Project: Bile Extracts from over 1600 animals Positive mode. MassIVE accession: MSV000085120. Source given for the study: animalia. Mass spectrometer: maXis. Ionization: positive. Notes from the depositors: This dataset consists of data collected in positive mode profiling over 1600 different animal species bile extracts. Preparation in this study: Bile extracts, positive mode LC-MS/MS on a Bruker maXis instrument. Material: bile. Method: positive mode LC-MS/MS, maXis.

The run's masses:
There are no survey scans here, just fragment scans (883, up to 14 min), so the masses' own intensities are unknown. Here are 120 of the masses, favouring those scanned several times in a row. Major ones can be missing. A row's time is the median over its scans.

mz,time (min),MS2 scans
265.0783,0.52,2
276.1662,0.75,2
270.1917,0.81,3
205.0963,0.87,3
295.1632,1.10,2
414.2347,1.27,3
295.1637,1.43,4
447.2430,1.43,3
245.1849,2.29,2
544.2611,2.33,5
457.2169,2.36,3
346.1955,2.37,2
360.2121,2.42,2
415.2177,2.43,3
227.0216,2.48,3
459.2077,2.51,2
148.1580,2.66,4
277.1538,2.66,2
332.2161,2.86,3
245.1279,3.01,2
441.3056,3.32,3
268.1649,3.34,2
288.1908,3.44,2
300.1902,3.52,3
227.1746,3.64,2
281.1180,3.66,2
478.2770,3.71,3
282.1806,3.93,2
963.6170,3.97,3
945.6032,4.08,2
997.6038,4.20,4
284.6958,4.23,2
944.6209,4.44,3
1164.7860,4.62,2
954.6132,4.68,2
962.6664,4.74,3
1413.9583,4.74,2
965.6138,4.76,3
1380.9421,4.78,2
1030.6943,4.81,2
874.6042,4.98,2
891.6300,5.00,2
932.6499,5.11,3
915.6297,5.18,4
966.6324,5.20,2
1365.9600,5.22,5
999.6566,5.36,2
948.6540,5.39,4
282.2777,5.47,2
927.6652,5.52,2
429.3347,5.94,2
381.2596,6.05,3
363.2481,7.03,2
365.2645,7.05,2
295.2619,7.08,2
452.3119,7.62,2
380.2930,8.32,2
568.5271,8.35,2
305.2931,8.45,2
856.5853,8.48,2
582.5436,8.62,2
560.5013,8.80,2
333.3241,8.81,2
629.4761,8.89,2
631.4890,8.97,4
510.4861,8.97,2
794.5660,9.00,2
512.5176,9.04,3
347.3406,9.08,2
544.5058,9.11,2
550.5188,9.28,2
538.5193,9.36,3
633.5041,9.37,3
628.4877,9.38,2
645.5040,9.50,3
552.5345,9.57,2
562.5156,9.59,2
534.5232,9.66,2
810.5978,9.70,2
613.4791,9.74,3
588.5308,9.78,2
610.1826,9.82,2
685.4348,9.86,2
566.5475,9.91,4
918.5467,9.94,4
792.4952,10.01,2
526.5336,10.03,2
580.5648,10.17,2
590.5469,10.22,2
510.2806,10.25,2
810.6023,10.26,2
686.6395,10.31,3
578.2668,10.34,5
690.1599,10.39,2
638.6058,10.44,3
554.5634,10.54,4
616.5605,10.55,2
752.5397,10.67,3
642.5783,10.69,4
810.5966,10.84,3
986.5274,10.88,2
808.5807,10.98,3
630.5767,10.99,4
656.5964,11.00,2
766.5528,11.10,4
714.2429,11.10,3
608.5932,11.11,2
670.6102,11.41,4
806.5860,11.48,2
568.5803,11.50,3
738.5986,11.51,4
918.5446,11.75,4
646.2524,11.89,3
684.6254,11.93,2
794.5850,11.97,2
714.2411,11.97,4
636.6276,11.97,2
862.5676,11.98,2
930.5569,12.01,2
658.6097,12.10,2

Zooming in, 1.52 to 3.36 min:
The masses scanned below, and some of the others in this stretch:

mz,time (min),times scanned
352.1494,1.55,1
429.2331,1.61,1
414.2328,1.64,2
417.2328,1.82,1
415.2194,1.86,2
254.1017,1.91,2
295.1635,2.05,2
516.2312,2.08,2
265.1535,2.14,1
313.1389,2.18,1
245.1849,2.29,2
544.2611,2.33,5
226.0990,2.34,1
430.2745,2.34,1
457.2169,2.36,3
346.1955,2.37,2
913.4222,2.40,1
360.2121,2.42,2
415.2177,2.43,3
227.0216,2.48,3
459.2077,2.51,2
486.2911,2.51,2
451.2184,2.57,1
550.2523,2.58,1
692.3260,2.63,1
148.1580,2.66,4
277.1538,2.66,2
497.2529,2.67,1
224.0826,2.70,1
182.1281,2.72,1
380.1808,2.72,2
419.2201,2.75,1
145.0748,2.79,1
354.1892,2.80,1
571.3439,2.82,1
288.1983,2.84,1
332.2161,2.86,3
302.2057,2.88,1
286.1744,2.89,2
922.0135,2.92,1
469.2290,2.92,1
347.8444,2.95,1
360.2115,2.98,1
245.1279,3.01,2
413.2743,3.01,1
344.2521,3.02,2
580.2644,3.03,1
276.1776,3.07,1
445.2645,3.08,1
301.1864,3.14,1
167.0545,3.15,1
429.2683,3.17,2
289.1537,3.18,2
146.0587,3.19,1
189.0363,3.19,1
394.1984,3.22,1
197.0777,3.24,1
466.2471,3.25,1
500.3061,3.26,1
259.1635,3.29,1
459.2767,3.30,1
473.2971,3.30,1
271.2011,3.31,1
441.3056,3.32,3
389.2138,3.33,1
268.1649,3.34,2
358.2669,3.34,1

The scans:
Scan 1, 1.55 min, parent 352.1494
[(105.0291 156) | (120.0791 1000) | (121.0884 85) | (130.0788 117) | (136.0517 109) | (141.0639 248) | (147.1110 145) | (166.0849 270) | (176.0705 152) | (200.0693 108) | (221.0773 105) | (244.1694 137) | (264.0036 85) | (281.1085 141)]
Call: C16H22N3O6+; most likely C16H21N3O6 as [M+H]+. No structure assigned. (p = 0.73).
Structure candidates for C16H21N3O6 [M+H]+, most likely first: Glu-Gly-Phe, NC(CCC(=O)O)C(=O)NCC(=O)NC(Cc1ccccc1)C(=O)O, p=16%; Ala-Asp-Phe, CC(N)C(=O)NC(CC(=O)O)C(=O)NC(Cc1ccccc1)C(=O)O, p=10%; Phe-Asp-Ala, CC(NC(=O)C(CC(=O)O)NC(=O)C(N)Cc1ccccc1)C(=O)O, p=7%; Asp-Phe-Ala, CC(NC(=O)C(Cc1ccccc1)NC(=O)C(N)CC(=O)O)C(=O)O, p=4%; none of these, p=63%
Peak assignments: 221.0773: C7H13N2O6+; 200.0693: C12H10NO2+; 176.0705: C10H10NO2+; 166.0849: C9H12NO2+; 147.1110: C6H15N2O2+; 141.0639: C6H9N2O2+; 120.0791: C8H10N+; 105.0291: C2H5N2O3+

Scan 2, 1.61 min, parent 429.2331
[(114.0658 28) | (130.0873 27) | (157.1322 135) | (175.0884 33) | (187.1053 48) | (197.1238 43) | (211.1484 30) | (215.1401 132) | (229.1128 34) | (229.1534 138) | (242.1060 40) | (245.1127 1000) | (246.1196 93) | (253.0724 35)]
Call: C19H33N4O7+; most likely C19H32N4O7 as [M+H]+. No structure assigned. (p = 0.88). Likely class: Polypeptides. This scan alone may not settle the call.
Structure candidates for C19H32N4O7 [M+H]+, most likely first: CC(C)C(N)C(=O)NC(CC(=O)O)C(=O)N1CCCC1C(=O)NC(C(=O)O)C(C)C (in silico), p=11%; none of these, p=89%
Peak assignments: 245.1127: C10H17N2O5+; 229.1534: C11H21N2O3+; 197.1238: C5H17N4O4+; 187.1053: C8H15N2O3+; 157.1322: C8H17N2O+

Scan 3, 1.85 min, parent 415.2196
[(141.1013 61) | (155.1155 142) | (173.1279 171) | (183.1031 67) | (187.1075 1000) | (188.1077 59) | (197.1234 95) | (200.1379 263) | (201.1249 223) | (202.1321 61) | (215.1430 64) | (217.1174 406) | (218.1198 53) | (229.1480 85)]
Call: C18H31N4O7+; most likely C18H30N4O7 as [M+H]+. No structure assigned. This scan alone may not settle the call. (p = 0.70).
Peak assignments: 217.1174: C9H17N2O4+; 215.1430: C15H19O+; 202.1321: C12H16N3+; 200.1379: C9H18N3O2+; 197.1234: C5H17N4O4+; 187.1075: C8H15N2O3+; 173.1279: C8H17N2O2+; 155.1155: C8H15N2O+; 141.1013: C7H13N2O+

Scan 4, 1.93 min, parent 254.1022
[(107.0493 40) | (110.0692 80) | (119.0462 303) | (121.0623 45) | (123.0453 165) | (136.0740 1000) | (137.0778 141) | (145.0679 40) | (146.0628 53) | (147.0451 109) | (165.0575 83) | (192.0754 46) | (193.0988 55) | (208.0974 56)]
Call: C12H16NO5+; most likely C12H15NO5 as [M+H]+. No structure assigned. This scan alone may not settle the call. (p = 0.87).
Structure candidates for C12H15NO5 [M+H]+, most likely first: COCC(=O)NC(Cc1ccc(O)cc1)C(=O)O, p=9%; N-Lactoyl-tyrosine (N-Lac-Tyr), CC(O)C(=O)NC(Cc1ccc(O)cc1)C(=O)O, p=9%; none of these, p=82%
Peak assignments: 208.0974: C11H14NO3+; 136.0740: C8H10NO+

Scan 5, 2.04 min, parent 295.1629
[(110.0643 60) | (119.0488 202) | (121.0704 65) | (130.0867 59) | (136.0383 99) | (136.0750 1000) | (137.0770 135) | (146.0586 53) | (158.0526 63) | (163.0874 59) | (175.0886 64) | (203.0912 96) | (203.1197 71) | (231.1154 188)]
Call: C15H23N2O4+; most likely C15H22N2O4 as [M+H]+. No structure assigned. (p = 0.89). Likely class: Carboxylic acids and derivatives.
Peak assignments: 146.0586: C9H8NO+; 136.0750: C8H10NO+; 136.0383: C7H6NO2+; 130.0867: C6H12NO2+; 119.0488: C8H7O+

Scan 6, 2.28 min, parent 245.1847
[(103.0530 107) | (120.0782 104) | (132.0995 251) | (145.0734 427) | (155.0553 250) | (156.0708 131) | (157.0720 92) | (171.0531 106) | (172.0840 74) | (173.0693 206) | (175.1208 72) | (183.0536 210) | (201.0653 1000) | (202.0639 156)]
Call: Unassigned.

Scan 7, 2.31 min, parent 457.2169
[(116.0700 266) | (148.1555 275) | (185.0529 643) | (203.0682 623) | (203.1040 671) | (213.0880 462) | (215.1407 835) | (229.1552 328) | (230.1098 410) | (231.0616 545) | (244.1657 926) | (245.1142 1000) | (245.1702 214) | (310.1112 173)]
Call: Low-mass fragments fit 148.1555 C5H18N5+, 116.0700 C5H10NO2+.

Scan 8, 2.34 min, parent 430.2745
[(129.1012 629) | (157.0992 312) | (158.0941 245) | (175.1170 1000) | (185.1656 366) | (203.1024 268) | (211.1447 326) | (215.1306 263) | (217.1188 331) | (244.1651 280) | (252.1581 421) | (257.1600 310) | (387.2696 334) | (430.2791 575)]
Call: Precursor loses HNCO to 387.2696.

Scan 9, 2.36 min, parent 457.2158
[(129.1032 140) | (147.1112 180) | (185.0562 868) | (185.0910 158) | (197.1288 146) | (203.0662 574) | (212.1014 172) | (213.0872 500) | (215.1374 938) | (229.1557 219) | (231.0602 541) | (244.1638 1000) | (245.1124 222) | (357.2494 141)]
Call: Candidate ion formulas, none certain: C21H33N2O9+, score 0.09.

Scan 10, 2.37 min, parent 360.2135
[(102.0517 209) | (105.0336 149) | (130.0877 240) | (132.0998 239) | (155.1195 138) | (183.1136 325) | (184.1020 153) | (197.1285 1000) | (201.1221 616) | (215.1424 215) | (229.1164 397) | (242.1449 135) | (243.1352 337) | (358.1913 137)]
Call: C16H30N3O6+; most likely C16H29N3O6 as [M+H]+. No structure assigned. This scan alone may not settle the call. (p = 0.71).
Structure candidates for C16H29N3O6 [M+H]+, most likely first: Val-Glu-Ile, CCC(C)C(NC(=O)C(CCC(=O)O)NC(=O)C(N)C(C)C)C(=O)O, p=6%; Leu-Glu-Val, CC(C)CC(N)C(=O)NC(CCC(=O)O)C(=O)NC(C(=O)O)C(C)C, p=6%; Val-Glu-Leu, CC(C)CC(NC(=O)C(CCC(=O)O)NC(=O)C(N)C(C)C)C(=O)O, p=6%; none of these, p=82%
Peak assignments: 229.1164: C10H17N2O4+; 215.1424: C15H19O+; 201.1221: C9H17N2O3+; 197.1285: C10H17N2O2+; 132.0998: C6H14NO2+; 105.0336: C7H5O+

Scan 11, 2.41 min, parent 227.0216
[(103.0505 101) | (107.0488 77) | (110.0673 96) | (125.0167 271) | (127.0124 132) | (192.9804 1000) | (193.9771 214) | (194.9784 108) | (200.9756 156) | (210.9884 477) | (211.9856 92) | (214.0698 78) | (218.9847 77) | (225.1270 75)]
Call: Likely inorganic or metal-containing ion. This scan alone may not settle the call. (p = 0.78)

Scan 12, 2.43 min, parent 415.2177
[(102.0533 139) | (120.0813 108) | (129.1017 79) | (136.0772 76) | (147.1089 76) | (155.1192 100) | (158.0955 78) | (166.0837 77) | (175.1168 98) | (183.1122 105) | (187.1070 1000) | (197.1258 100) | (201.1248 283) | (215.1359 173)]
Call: Low-mass fragments fit 158.0955 C11H12N+, 102.0533 C4H8NO2+.

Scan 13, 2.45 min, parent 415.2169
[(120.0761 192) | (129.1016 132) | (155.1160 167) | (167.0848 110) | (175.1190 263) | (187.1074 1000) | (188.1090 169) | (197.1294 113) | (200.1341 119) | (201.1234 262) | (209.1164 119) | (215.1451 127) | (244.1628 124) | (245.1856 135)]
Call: No annotation.

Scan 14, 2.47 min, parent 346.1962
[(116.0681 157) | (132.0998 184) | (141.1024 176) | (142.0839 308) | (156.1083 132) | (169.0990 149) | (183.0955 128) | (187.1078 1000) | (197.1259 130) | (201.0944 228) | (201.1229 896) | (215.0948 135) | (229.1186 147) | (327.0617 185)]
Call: Tentative composition C15H28N3O6+. (p = 0.52).
Structure candidates for C15H27N3O6 [M+H]+, most likely first: Val-Asp-Ile, CCC(C)C(NC(=O)C(CC(=O)O)NC(=O)C(N)C(C)C)C(=O)O, p=10%; none of these, p=90%
Peak assignments: 229.1186: C10H17N2O4+; 201.1229: C9H17N2O3+; 197.1259: C10H17N2O2+; 187.1078: C8H15N2O3+; 183.0955: C5H15N2O5+; 169.0990: C13H13+; 142.0839: C7H12NO2+; 141.1024: C7H13N2O+; 132.0998: C6H14NO2+

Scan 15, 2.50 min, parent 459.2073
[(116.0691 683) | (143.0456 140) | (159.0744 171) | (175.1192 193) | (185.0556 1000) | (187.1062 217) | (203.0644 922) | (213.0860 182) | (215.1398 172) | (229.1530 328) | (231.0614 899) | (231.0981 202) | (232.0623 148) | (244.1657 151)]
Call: Low-mass fragments fit 116.0691 C5H10NO2+.

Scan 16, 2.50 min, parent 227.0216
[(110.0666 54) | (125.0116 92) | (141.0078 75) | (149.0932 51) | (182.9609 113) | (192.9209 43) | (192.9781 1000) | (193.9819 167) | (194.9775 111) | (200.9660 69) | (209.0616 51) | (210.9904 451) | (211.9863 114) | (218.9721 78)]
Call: Likely inorganic or metal-containing ion. (p = 0.80)

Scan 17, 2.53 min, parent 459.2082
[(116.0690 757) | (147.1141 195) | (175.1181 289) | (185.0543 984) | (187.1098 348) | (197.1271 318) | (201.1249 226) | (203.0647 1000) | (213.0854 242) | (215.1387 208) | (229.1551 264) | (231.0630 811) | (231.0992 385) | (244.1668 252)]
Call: Low-mass fragments fit 116.0690 C5H10NO2+.

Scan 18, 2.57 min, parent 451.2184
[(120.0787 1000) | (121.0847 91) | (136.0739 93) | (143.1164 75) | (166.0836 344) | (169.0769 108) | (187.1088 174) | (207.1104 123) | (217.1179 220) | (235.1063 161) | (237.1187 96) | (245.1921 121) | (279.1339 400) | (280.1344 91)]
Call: C21H31N4O7+; most likely C21H30N4O7 as [M+H]+. No structure assigned. (p = 0.89). Likely class: Polypeptides. This scan alone may not settle the call.
Structure candidates for C21H30N4O7 [M+H]+, most likely first: CC(O)C(NC(=O)C1CCCN1C(=O)C(Cc1ccccc1)NC(=O)C(N)CO)C(=O)O (in silico), p=17%; none of these, p=83%
Peak assignments: 237.1187: C7H17N4O5+; 235.1063: C12H15N2O3+; 217.1179: C9H17N2O4+; 207.1104: C11H15N2O2+; 143.1164: C7H15N2O+; 136.0739: C8H10NO+; 120.0787: C8H10N+

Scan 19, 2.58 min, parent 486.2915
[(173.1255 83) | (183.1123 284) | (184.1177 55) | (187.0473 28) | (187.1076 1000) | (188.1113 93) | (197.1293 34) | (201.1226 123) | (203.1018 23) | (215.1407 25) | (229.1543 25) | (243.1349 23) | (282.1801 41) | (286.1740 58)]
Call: Tentative composition C22H40N5O7+. This scan alone may not settle the call. (p = 0.55).
Peak assignments: 286.1740: C13H24N3O4+; 282.1801: C14H24N3O3+; 201.1226: C9H17N2O3+; 187.1076: C8H15N2O3+; 183.1123: C9H15N2O2+

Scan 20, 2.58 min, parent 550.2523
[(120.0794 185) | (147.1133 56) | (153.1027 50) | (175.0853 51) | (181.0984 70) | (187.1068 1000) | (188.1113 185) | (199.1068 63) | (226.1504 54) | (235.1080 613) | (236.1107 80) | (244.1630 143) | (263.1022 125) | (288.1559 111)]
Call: C25H36N5O9+; most likely C25H35N5O9 as [M+H]+. No structure assigned. (p = 0.94). Likely class: Polypeptides.
Structure candidates for C25H35N5O9 [M+H]+, most likely first: CC(NC(=O)C1CCCN1C(=O)C(NC(=O)C(Cc1ccccc1)NC(=O)C(N)CC(=O)O)C(C)O)C(=O)O (in silico), p=21%; none of these, p=79%
Peak assignments: 263.1022: C13H15N2O4+; 244.1630: C11H22N3O3+; 226.1504: C6H20N5O4+; 199.1068: C9H15N2O3+; 187.1068: C8H15N2O3+; 181.0984: C14H13+; 175.0853: C10H11N2O+; 153.1027: C8H13N2O+; 147.1133: C6H15N2O2+; 120.0794: C8H10N+

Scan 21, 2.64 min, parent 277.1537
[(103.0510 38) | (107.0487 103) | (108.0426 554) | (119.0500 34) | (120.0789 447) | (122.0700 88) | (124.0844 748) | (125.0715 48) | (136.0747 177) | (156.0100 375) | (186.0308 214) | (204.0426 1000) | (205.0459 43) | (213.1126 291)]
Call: Ion formula C15H21N2O3+; adduct and structure open. This scan alone may not settle the call.

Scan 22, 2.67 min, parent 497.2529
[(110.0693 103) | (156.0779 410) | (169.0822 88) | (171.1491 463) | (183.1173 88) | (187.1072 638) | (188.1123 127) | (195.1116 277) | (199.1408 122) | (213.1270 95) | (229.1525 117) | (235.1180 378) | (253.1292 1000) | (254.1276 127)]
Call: No confident match or formula.

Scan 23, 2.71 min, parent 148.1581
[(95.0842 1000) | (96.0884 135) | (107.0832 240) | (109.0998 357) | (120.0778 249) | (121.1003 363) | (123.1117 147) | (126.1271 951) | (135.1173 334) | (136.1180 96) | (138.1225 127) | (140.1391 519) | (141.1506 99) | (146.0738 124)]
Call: Not annotated.

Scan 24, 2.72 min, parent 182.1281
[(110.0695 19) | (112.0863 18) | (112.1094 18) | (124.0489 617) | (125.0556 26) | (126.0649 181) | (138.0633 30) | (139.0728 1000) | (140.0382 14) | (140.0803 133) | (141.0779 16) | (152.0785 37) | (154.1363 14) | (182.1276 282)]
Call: C9H16N3O+; most likely C9H15N3O as [M+H]+. No structure assigned. (p = 0.98).
Peak assignments: 182.1276: precursor; 140.0803: C6H10N3O+; 126.0649: C5H8N3O+; 124.0489: C5H6N3O+

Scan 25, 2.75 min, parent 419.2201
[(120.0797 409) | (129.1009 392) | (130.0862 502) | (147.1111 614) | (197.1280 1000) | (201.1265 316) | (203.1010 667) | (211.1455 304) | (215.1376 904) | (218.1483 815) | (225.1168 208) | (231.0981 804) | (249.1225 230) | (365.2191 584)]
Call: Low-mass fragments fit 147.1111 C6H15N2O2+.

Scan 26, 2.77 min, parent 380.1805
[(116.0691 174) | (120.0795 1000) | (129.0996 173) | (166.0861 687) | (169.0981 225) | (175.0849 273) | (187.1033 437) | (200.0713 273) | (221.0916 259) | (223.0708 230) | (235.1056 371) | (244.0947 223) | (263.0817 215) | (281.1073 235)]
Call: Tentatively Val-Asp-Phe, CC(C)C(N)C(=O)NC(CC(=O)O)C(=O)NC(Cc1ccccc1)C(=O)O or a related isomer (C18H25N3O6, [M+H]+). (p = 0.67).
Peak assignments: 263.0817: C16H11N2O2+; 244.0947: C14H14NO3+; 235.1056: C12H15N2O3+; 223.0708: C10H11N2O4+; 221.0916: C11H13N2O3+; 175.0849: C10H11N2O+; 166.0861: C9H12NO2+; 120.0795: C8H10N+; 116.0691: C5H10NO2+

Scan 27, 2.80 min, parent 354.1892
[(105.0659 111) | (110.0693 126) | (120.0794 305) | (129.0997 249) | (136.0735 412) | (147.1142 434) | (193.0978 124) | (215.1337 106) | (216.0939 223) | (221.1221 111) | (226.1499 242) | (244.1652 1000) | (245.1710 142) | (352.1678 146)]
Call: Unassigned.

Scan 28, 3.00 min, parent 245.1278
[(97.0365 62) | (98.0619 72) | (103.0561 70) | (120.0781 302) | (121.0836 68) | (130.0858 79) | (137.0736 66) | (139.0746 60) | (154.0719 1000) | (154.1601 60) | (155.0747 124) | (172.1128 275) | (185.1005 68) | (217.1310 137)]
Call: C14H17N2O2+; most likely C14H16N2O2 as [M+H]+. No structure assigned. (p = 0.90).
Structure candidates for C14H16N2O2 [M+H]+, most likely first: cyclo(L-Phe-D-Pro), O=C1NC(Cc2ccccc2)C(=O)N2CCCC12, p=24%; none of these, p=76%
Peak assignments: 217.1310: C13H17N2O+; 139.0746: C8H11O2+; 130.0858: C6H12NO2+

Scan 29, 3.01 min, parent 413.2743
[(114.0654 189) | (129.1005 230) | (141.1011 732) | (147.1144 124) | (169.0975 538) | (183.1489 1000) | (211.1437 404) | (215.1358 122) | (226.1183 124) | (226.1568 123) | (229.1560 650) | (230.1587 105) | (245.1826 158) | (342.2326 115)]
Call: C20H37N4O5+; most likely C20H36N4O5 as [M+H]+. No structure assigned. (p = 0.93). Likely class: Polypeptides.
Structure candidates for C20H36N4O5 [M+H]+, most likely first: CCC(C)C(NC(=O)C(CC(C)C)NC(=O)C1CCCN1C(=O)C(C)N)C(=O)O (in silico), p=5%; CC(C)CC(NC(=O)C(CC(C)C)NC(=O)C1CCCN1C(=O)C(C)N)C(=O)O (in silico), p=4%; CCC(C)C(NC(=O)C(NC(=O)C1CCCN1C(=O)C(C)N)C(C)CC)C(=O)O (in silico), p=3%; CCC(C)C(NC(=O)C1CCCN1C(=O)C(C)N)C(=O)NC(CC(C)C)C(=O)O (in silico), p=3%; none of these, p=85%
Peak assignments: 245.1826: C12H25N2O3+; 226.1568: C16H20N+; 226.1183: C10H16N3O3+; 215.1358: C10H19N2O3+; 211.1437: C11H19N2O2+; 183.1489: C10H19N2O+; 169.0975: C8H13N2O2+; 147.1144: C11H15+; 141.1011: C7H13N2O+; 129.1005: C6H13N2O+; 114.0654: C4H8N3O+

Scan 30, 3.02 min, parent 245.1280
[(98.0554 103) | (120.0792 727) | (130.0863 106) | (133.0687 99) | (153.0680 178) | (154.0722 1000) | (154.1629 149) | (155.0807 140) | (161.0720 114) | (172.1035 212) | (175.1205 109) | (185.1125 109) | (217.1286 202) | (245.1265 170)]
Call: Ion formula C14H17N2O2+; adduct and structure open. (p = 0.97).
Structure candidates for C14H16N2O2 [M+H]+, most likely first: cyclo(L-Phe-D-Pro), O=C1NC(Cc2ccccc2)C(=O)N2CCCC12, p=28%; none of these, p=72%
Peak assignments: 245.1265: precursor; 175.1205: C11H15N2+; 155.0807: C7H11N2O2+; 153.0680: C12H9+; 130.0863: C6H12NO2+; 120.0792: C8H10N+

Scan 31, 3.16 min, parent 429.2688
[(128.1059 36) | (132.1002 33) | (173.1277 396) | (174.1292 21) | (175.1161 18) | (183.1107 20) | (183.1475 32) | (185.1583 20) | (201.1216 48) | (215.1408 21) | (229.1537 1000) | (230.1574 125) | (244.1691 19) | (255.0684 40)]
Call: C20H37N4O6+; most likely C20H36N4O6 as [M+H]+. No structure assigned. (p = 0.98).
Structure candidates for C20H36N4O6 [M+H]+, most likely first: CCC(C)C(NC(=O)C1CCCN1C(=O)C(NC(=O)C(N)C(C)O)C(C)C)C(=O)O (in silico), p=7%; CC(C)CC(NC(=O)C1CCCN1C(=O)C(NC(=O)C(N)C(C)O)C(C)C)C(=O)O (in silico), p=6%; none of these, p=87%
Peak assignments: 229.1537: C11H21N2O3+; 201.1216: C9H17N2O3+; 173.1277: C8H17N2O2+

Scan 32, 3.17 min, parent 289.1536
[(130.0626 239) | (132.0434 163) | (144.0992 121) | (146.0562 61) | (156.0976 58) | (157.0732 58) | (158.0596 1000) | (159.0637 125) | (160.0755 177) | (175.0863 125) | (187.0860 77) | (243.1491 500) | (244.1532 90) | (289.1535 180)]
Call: C16H21N2O3+; most likely C16H20N2O3 as [M+H]+. No structure assigned. (p = 0.78). Likely class: Carboxylic acids and derivatives.
Peak assignments: 289.1535: precursor; 243.1491: C15H19N2O+; 187.0860: C11H11N2O+; 175.0863: C10H11N2O+; 160.0755: C10H10NO+; 158.0596: C10H8NO+; 132.0434: C8H6NO+

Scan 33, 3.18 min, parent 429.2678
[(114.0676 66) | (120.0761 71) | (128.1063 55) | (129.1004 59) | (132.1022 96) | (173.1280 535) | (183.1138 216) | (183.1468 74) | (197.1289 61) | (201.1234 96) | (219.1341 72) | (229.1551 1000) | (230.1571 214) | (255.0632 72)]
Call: C20H37N4O6+; most likely C20H36N4O6 as [M+H]+. No structure assigned. (p = 0.93).
Structure candidates for C20H36N4O6 [M+H]+, most likely first: CCC(C)C(NC(=O)C1CCCN1C(=O)C(NC(=O)C(N)C(C)O)C(C)C)C(=O)O (in silico), p=7%; CC(C)CC(NC(=O)C1CCCN1C(=O)C(NC(=O)C(N)C(C)O)C(C)C)C(=O)O (in silico), p=6%; none of these, p=87%
Peak assignments: 219.1341: C9H19N2O4+; 201.1234: C9H17N2O3+; 197.1289: C10H17N2O2+; 183.1468: C10H19N2O+; 173.1280: C8H17N2O2+; 132.1022: C6H14NO2+; 129.1004: C6H13N2O+; 128.1063: C7H14NO+; 120.0761: C3H10N3O2+

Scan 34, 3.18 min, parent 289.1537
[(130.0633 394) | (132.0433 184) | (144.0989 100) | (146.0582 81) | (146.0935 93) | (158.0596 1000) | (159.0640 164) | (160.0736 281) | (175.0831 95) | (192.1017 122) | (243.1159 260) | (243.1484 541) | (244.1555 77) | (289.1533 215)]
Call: C16H21N2O3+; most likely C16H20N2O3 as [M+H]+. No structure assigned. (p = 0.94). Likely class: Carboxylic acids and derivatives.
Structure candidates for C16H20N2O3 [M+H]+, most likely first: CC(C)CC1NC(C(=O)O)CC12C(=O)Nc1ccccc12 (in silico), p=18%; none of these, p=82%
Peak assignments: 289.1533: precursor; 243.1484: C15H19N2O+; 192.1017: C11H14NO2+; 160.0736: C10H10NO+; 158.0596: C10H8NO+; 146.0582: C9H8NO+; 132.0433: C8H6NO+; 130.0633: C9H8N+

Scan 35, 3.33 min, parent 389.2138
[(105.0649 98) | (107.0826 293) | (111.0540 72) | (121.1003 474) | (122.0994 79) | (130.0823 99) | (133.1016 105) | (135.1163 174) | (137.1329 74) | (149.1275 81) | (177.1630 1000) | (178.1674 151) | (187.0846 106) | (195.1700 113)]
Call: Tentative composition C19H33O8+. (p = 0.52).
Peak assignments: 177.1630: C13H21+; 137.1329: C10H17+; 135.1163: C10H15+; 133.1016: C10H13+; 121.1003: C9H13+

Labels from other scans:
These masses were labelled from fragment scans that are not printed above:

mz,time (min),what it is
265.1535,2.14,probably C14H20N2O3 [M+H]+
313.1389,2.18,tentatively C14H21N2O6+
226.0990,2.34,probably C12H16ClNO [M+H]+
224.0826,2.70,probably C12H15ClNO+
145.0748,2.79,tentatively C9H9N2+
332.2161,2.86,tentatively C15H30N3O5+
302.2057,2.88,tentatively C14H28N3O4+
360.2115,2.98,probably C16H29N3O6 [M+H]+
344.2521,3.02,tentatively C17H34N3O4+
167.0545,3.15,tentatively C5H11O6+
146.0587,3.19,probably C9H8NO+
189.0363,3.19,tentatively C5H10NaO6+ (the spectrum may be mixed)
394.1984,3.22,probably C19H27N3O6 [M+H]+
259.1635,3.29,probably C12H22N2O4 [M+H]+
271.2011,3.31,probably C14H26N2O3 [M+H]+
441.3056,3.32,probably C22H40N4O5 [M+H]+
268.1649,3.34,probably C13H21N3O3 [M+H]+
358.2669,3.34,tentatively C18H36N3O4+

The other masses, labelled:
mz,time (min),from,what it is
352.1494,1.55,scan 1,probably C16H21N3O6 [M+H]+
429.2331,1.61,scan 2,probably C19H32N4O7 [M+H]+
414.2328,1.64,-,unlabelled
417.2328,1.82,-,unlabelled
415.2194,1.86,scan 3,probably C18H30N4O7 [M+H]+
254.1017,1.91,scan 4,probably C12H15NO5 [M+H]+
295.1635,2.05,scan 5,probably C15H22N2O4 [M+H]+
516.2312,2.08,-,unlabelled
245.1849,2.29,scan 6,unlabelled
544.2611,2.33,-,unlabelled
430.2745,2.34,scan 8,unlabelled
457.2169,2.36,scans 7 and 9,unlabelled
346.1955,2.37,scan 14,tentatively C15H28N3O6+
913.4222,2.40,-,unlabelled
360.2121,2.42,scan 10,probably C16H29N3O6 [M+H]+
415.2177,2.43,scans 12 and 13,unlabelled
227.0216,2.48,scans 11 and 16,probably an inorganic or metal-containing ion
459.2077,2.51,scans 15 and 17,unlabelled
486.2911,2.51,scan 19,tentatively C22H40N5O7+
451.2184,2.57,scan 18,probably C21H30N4O7 [M+H]+
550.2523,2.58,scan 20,probably C25H35N5O9 [M+H]+
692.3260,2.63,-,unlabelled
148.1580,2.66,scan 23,unlabelled
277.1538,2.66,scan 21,probably C15H21N2O3+
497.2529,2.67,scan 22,unlabelled
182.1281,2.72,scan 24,probably C9H15N3O [M+H]+
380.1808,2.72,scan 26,"tentatively Val-Asp-Phe or an isomer, C18H25N3O6 [M+H]+"
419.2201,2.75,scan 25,unlabelled
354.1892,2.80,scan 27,unlabelled
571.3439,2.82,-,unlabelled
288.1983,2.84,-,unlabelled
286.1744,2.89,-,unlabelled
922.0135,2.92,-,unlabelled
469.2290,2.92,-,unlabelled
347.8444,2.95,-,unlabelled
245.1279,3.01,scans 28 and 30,probably C14H16N2O2 [M+H]+
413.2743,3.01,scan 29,probably C20H36N4O5 [M+H]+
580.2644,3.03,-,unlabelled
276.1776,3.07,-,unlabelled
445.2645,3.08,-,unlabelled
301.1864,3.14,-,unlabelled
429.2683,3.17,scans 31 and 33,probably C20H36N4O6 [M+H]+
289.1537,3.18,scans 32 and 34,probably C16H20N2O3 [M+H]+
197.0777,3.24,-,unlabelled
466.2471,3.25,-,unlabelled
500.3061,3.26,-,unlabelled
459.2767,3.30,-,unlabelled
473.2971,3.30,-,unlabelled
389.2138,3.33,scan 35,tentatively C19H33O8+